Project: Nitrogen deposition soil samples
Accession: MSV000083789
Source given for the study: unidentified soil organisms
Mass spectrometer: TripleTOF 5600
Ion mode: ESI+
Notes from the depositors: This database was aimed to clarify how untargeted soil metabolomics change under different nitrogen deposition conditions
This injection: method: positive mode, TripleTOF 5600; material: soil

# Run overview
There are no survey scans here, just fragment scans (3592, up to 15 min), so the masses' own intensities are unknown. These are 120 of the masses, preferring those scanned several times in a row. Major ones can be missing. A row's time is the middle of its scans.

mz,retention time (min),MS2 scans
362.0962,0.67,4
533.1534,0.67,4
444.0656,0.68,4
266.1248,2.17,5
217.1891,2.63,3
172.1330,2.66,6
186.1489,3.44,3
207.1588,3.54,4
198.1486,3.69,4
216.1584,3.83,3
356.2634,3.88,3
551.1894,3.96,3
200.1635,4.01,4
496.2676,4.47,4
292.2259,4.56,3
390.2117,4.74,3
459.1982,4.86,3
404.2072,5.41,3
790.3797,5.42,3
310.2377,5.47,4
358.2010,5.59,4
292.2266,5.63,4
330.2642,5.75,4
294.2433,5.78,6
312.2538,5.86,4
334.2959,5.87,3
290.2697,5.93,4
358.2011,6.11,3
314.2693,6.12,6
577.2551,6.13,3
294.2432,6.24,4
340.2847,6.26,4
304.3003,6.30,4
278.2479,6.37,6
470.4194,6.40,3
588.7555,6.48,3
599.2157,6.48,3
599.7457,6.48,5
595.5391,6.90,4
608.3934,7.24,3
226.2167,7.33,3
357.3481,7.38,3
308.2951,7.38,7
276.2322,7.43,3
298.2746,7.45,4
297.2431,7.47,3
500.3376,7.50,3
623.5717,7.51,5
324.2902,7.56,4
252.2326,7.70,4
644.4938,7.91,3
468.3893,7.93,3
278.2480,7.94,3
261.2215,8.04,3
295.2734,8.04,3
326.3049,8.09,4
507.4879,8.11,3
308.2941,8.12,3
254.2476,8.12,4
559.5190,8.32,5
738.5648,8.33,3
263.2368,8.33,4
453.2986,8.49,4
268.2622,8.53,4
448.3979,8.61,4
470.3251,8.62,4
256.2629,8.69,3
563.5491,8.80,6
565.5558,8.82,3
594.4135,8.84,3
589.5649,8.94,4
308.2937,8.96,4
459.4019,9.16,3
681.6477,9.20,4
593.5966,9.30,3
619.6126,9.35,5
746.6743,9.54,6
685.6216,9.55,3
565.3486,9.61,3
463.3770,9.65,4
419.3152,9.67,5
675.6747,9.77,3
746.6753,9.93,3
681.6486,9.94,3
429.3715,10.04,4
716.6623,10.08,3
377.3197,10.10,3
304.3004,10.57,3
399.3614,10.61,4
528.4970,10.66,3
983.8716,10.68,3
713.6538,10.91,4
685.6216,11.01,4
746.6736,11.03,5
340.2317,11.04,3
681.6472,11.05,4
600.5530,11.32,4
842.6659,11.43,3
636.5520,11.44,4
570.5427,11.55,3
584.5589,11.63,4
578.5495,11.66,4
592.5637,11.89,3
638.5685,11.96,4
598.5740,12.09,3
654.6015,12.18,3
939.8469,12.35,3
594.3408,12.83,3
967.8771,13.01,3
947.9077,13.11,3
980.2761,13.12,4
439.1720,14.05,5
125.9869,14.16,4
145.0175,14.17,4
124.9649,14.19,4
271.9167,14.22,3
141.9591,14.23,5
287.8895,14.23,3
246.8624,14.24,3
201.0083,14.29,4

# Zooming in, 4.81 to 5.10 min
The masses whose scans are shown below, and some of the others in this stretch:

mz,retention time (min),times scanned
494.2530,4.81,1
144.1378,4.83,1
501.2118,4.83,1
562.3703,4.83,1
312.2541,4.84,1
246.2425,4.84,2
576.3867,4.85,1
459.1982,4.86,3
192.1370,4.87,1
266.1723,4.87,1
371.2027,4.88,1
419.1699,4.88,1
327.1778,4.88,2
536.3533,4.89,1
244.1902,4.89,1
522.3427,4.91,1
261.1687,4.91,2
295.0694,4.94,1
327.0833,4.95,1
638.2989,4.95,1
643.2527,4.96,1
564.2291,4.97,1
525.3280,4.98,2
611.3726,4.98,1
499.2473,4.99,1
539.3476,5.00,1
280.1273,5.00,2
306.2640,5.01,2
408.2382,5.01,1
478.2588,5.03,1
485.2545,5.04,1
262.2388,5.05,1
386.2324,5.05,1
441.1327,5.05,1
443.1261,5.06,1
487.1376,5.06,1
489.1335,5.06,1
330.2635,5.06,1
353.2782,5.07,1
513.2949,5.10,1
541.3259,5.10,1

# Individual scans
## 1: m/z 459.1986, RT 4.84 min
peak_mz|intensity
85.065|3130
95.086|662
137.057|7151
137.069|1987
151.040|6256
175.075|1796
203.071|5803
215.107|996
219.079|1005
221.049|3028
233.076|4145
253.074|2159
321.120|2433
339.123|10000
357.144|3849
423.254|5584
Best ion formula, uncertain: C25H31O8+. This ion alone may not settle the call.

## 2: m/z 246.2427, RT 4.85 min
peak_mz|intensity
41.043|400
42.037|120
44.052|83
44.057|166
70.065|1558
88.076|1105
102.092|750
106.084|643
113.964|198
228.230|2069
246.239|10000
By mass alone: 88.076 C4H10NO+. Formula: undetermined. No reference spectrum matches.

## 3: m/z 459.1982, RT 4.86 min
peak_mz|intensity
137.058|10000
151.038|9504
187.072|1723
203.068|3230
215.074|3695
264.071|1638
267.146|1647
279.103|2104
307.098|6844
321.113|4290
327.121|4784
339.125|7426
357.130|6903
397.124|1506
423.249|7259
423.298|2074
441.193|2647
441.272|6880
Best ion formula, uncertain: C25H31O8+. This ion alone may not settle the call.

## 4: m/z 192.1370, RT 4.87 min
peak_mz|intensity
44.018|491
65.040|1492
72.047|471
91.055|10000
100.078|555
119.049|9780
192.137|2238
The ion is C12H18NO+. Class: Benzene and substituted derivatives.
Peaks:
- 192.137 precursor
- 119.049 C8H7O+ loss of C4H11N
- 91.055 C7H7+ loss of C5H11NO
- 65.040 C5H5+ loss of C7H13NO

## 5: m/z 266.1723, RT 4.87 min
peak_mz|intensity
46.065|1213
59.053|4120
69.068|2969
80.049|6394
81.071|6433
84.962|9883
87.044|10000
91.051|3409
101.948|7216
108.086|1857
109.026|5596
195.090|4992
By mass alone: 87.044 C4H7O2+, 81.071 C6H9+, 46.065 C2H8N+. Formula: undetermined. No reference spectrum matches.

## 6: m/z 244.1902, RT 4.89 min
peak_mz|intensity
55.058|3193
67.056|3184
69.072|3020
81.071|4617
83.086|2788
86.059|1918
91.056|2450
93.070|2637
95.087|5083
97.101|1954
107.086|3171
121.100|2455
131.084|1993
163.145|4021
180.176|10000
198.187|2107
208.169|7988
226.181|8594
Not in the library, but it fragments like Brassylic acid (O=C(O)CCCCCCCCCCCC(=O)O) offset by -0.9840 = +HN -O. So [M+H]+ of C13H25NO3. Most simply O replaced by NH (such as acid to amide), position undetermined. Treat the relationship as a lead only.
Peaks:
- 226.181 C13H24NO2+ loss of H2O
- 208.169 C13H22NO+ loss of 2 H2O
- 198.187 C12H24NO+ loss of CH2O2
- 180.176 C12H22N+ loss of CH2O2 + H2O
- 121.100 C9H13+
- 107.086 C8H11+
- 97.101 C7H13+ loss of C6H13NO3
- 95.087 C7H11+ loss of C6H15NO3
- 93.070 C7H9+
- 91.056 C7H7+
- 83.086 C6H11+ loss of C7H15NO3
- 81.071 C6H9+ loss of C7H17NO3

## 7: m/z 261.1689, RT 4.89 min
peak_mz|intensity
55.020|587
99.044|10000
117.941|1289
Ion C13H25O5+, likely [M+H]+ of C13H24O5; structure open.
Structure candidates for C13H24O5 [M+H]+, most likely first:
- 15% 2-(2-butoxy-2-ethoxyethoxy)ethyl prop-2-enoate, C=CC(=O)OCCOCC(OCC)OCCCC
- 8% 2-(4-propoxybutoxymethoxy)ethyl prop-2-enoate, C=CC(=O)OCCOCOCCCCOCCC
- 77% something else
Peaks:
- 99.044 C5H7O2+ loss of C8H18O3

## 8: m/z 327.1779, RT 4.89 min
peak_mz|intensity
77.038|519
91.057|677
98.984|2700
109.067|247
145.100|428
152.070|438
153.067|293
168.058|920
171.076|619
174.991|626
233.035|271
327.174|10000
Best ion formula, uncertain: C15H28NaO6+. This ion alone may not settle the call.
Peaks:
- 327.174 precursor
- 77.038 C6H5+

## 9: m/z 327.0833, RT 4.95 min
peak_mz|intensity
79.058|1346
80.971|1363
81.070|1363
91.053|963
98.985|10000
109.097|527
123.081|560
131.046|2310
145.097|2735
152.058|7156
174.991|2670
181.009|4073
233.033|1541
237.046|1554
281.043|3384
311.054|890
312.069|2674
Mass differences fit C2H6O to 281.043. By mass alone: 81.070 C6H9+. Formula: undetermined. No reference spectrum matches.

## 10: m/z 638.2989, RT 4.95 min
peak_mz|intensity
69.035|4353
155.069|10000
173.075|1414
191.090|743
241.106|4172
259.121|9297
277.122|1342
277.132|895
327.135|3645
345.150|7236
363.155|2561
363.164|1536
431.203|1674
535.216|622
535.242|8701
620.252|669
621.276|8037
The ion is C28H48NO15+. A better scan would help confirm this.
Peaks:
- 621.276 C28H45O15+ loss of NH3
- 535.216 C27H35O11+
- 363.164 C16H27O9+
- 345.150 C23H21O3+
- 327.135 C23H19O2+
- 277.122 C19H17O2+
- 241.106 C12H17O5+
- 191.090 C8H15O5+
- 155.069 C8H11O3+
- 69.035 C4H5O+

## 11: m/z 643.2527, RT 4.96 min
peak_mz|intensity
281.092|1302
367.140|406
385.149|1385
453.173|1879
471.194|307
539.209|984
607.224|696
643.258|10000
Tentatively CC(O)CC(=O)OC(C)CC(=O)OC(C)CC(=O)OC(C)CC(=O)OC(C)CC(=O)OC(C)CC(=O)OC(C)CC(=O)O (C28H44O15, [M+Na]+). A better scan would help confirm this.
Structure candidates for C28H44O15 [M+Na]+, most likely first:
- 58% CC(O)CC(=O)OC(C)CC(=O)OC(C)CC(=O)OC(C)CC(=O)OC(C)CC(=O)OC(C)CC(=O)OC(C)CC(=O)O
- 42% something else
Peaks:
- 643.258 precursor
- 367.140 C18H23O8+

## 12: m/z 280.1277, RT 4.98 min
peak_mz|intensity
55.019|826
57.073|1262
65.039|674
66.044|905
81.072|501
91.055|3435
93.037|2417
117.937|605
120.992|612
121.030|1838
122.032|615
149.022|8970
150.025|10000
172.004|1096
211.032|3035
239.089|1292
By mass alone: 91.055 C7H7+, 65.039 C5H5+, 55.019 C3H3O+. Formula: undetermined. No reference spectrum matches.

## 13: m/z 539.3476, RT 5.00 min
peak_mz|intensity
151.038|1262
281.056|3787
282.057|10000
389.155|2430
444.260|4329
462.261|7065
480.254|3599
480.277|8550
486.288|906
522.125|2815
Mass differences fit C3H9N to 480.277. Candidate ion formulas, none certain: C32H47N2O5+, score 0.10. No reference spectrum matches.

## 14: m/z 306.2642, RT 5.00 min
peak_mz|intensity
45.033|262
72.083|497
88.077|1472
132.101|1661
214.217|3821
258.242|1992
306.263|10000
Best ion formula, uncertain: C16H36NO4+.
Structure candidates for C16H35NO4 [M+H]+, most likely first:
- 9% 3-[decyl(2,3-dihydroxypropyl)amino]propane-1,2-diol, CCCCCCCCCCN(CC(O)CO)CC(O)CO
- 6% CCCCCCCCCC[N+]([O-])(CCO)CCOCCO (in silico)
- 85% something else
Peaks:
- 306.263 precursor
- 258.242 C15H32NO2+ loss of CH4O2
- 214.217 C13H28NO+ loss of C3H8O3
- 132.101 C6H14NO2+ loss of C10H22O2
- 88.077 C4H10NO+
- 45.033 C2H5O+

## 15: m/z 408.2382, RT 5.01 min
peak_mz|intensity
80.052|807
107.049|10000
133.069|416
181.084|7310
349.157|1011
Best ion formula, uncertain: C22H34NO6+.
Peaks:
- 181.084 C10H13O3+
- 107.049 C7H7O+

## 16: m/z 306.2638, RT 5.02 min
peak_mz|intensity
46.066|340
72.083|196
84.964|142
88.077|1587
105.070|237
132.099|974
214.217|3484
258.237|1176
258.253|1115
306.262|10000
Best ion formula, uncertain: C16H36NO4+.
Structure candidates for C16H35NO4 [M+H]+, most likely first:
- 9% 3-[decyl(2,3-dihydroxypropyl)amino]propane-1,2-diol, CCCCCCCCCCN(CC(O)CO)CC(O)CO
- 6% CCCCCCCCCC[N+]([O-])(CCO)CCOCCO (in silico)
- 85% something else
Peaks:
- 306.262 precursor
- 214.217 C13H28NO+ loss of C3H8O3
- 105.070 C8H9+
- 88.077 C4H10NO+
- 46.066 C2H8N+

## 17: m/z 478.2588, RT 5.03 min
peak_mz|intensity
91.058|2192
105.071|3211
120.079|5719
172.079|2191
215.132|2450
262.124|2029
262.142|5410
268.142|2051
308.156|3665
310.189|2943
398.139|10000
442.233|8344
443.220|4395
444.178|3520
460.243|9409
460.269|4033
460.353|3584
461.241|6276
Best ion formula, uncertain: C29H36NO5+.

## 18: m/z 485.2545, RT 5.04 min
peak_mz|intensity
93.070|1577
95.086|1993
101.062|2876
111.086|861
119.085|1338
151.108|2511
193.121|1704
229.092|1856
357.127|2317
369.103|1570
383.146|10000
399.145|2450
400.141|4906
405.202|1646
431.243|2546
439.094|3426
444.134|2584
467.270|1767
By mass alone: 95.086 C7H11+, 93.070 C7H9+. Formula: undetermined. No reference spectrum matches.

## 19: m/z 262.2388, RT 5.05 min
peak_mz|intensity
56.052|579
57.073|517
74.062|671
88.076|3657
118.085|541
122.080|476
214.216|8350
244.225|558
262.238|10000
[M+H]+ of C14H31NO3; a weak lead is N,N-bis(2-hydroxyethyl)decan-1-amine oxide, CCCCCCCCCC[N+]([O-])(CCO)CCO or something close to it.
Peaks:
- 262.238 precursor
- 244.225 C14H30NO2+ loss of H2O
- 214.216 C13H28NO+ loss of CH4O2
- 122.080 C4H12NO3+ loss of C10H20
- 118.085 C5H12NO2+ loss of C9H20O
- 88.076 C4H10NO+ loss of C10H22O2

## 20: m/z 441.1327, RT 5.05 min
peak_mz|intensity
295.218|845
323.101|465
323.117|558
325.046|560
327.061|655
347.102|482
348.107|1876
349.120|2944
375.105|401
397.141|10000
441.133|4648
Mass differences fit CO2 to 397.141. Candidate ion formulas, none certain: C19H25N2O8S+, score 0.11. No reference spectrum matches.

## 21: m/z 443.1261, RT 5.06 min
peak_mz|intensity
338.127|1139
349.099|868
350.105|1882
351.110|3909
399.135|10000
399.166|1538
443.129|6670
Mass differences fit CO2 to 399.135. Candidate ion formulas, none certain: C22H23N2O6S+, score 0.09. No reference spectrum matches.

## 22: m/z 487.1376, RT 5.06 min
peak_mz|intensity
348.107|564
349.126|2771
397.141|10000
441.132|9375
Mass differences fit CH2O2 to 441.132. Candidate ion formulas, none certain: C20H27N2O10S+, score 0.24; C23H23N2O10+, score 0.09. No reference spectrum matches.

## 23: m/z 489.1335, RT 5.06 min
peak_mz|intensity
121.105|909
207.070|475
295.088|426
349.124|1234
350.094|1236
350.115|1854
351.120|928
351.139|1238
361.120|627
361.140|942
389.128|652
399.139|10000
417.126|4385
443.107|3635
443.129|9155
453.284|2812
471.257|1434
Mass differences fit CH2O2 to 443.129. Candidate ion formulas, none certain: C19H25N2O13+, score 0.26; C23H25N2O8S+, score 0.12. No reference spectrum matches.

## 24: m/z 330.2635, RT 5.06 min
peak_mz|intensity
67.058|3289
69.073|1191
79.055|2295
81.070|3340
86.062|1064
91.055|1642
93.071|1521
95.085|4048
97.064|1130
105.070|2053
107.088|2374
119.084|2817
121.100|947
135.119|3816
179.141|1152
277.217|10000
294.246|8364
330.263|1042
Best ion formula, uncertain: C18H36NO4+.
Peaks:
- 330.263 precursor
- 277.217 C18H29O2+ loss of 2 H2O + NH3
- 121.100 C9H13+
- 119.084 C9H11+
- 105.070 C8H9+
- 97.064 C6H9O+
- 95.085 C7H11+
- 93.071 C7H9+
- 91.055 C7H7+
- 81.070 C6H9+
- 79.055 C6H7+

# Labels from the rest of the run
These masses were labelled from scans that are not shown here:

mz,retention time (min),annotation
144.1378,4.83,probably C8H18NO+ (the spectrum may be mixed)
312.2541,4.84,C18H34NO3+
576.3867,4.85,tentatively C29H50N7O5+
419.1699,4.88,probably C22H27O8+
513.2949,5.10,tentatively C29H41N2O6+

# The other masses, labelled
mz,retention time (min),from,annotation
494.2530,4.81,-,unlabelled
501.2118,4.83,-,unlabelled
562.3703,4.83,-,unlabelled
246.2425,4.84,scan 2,unlabelled
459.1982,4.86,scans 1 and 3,tentatively C25H31O8+
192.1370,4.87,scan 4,C12H18NO+
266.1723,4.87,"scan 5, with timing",probably [M+Na]+ of the molecule that gives 244.1902 (C13H25NO3)
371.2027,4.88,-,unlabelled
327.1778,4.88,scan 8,tentatively C15H28NaO6+
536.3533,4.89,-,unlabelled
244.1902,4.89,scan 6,probably C13H25NO3 [M+H]+
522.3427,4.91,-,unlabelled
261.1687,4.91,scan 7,probably C13H24O5 [M+H]+
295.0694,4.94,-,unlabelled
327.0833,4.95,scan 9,unlabelled
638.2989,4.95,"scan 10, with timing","probably [M+NH4]+ of the molecule that gives 643.2527 (C28H44O15), usually a lab contaminant"
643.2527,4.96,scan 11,"tentatively CC(O)CC(=O)OC(C)CC(=O)OC(C)CC(=O)OC(C)CC(=O)OC(C)CC(=O)OC(C)CC(=O)OC(C)CC(=O)O, C28H44O15 [M+Na]+, usually a lab contaminant"
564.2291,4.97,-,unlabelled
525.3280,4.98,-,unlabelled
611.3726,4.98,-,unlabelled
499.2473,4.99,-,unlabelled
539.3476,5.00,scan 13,unlabelled
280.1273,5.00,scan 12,unlabelled
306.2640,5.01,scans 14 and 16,tentatively C16H36NO4+
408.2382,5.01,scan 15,tentatively C22H34NO6+
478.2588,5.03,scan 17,tentatively C29H36NO5+
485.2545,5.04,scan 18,unlabelled
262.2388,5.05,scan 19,"tentatively N,N-bis(2-hydroxyethyl)decan-1-amine oxide or an isomer, C14H31NO3 [M+H]+, usually a lab contaminant"
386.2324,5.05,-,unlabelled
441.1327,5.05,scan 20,unlabelled
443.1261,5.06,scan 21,unlabelled
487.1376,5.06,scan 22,unlabelled
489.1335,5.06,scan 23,unlabelled
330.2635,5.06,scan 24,tentatively C18H36NO4+
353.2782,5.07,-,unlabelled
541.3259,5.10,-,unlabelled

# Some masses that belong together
- At 4.89 min, 2 masses probably come from one molecule, C13H25NO3: 244.1902 [M+H]+ and 266.1723 [M+Na]+.
- At 4.96 min, 2 masses probably come from one molecule, tentatively CC(O)CC(=O)OC(C)CC(=O)OC(C)CC(=O)OC(C)CC(=O)OC(C)CC(=O)OC(C)CC(=O)OC(C)CC(=O)O (C28H44O15), usually a lab contaminant: 643.2527 [M+Na]+ and 638.2989 [M+NH4]+.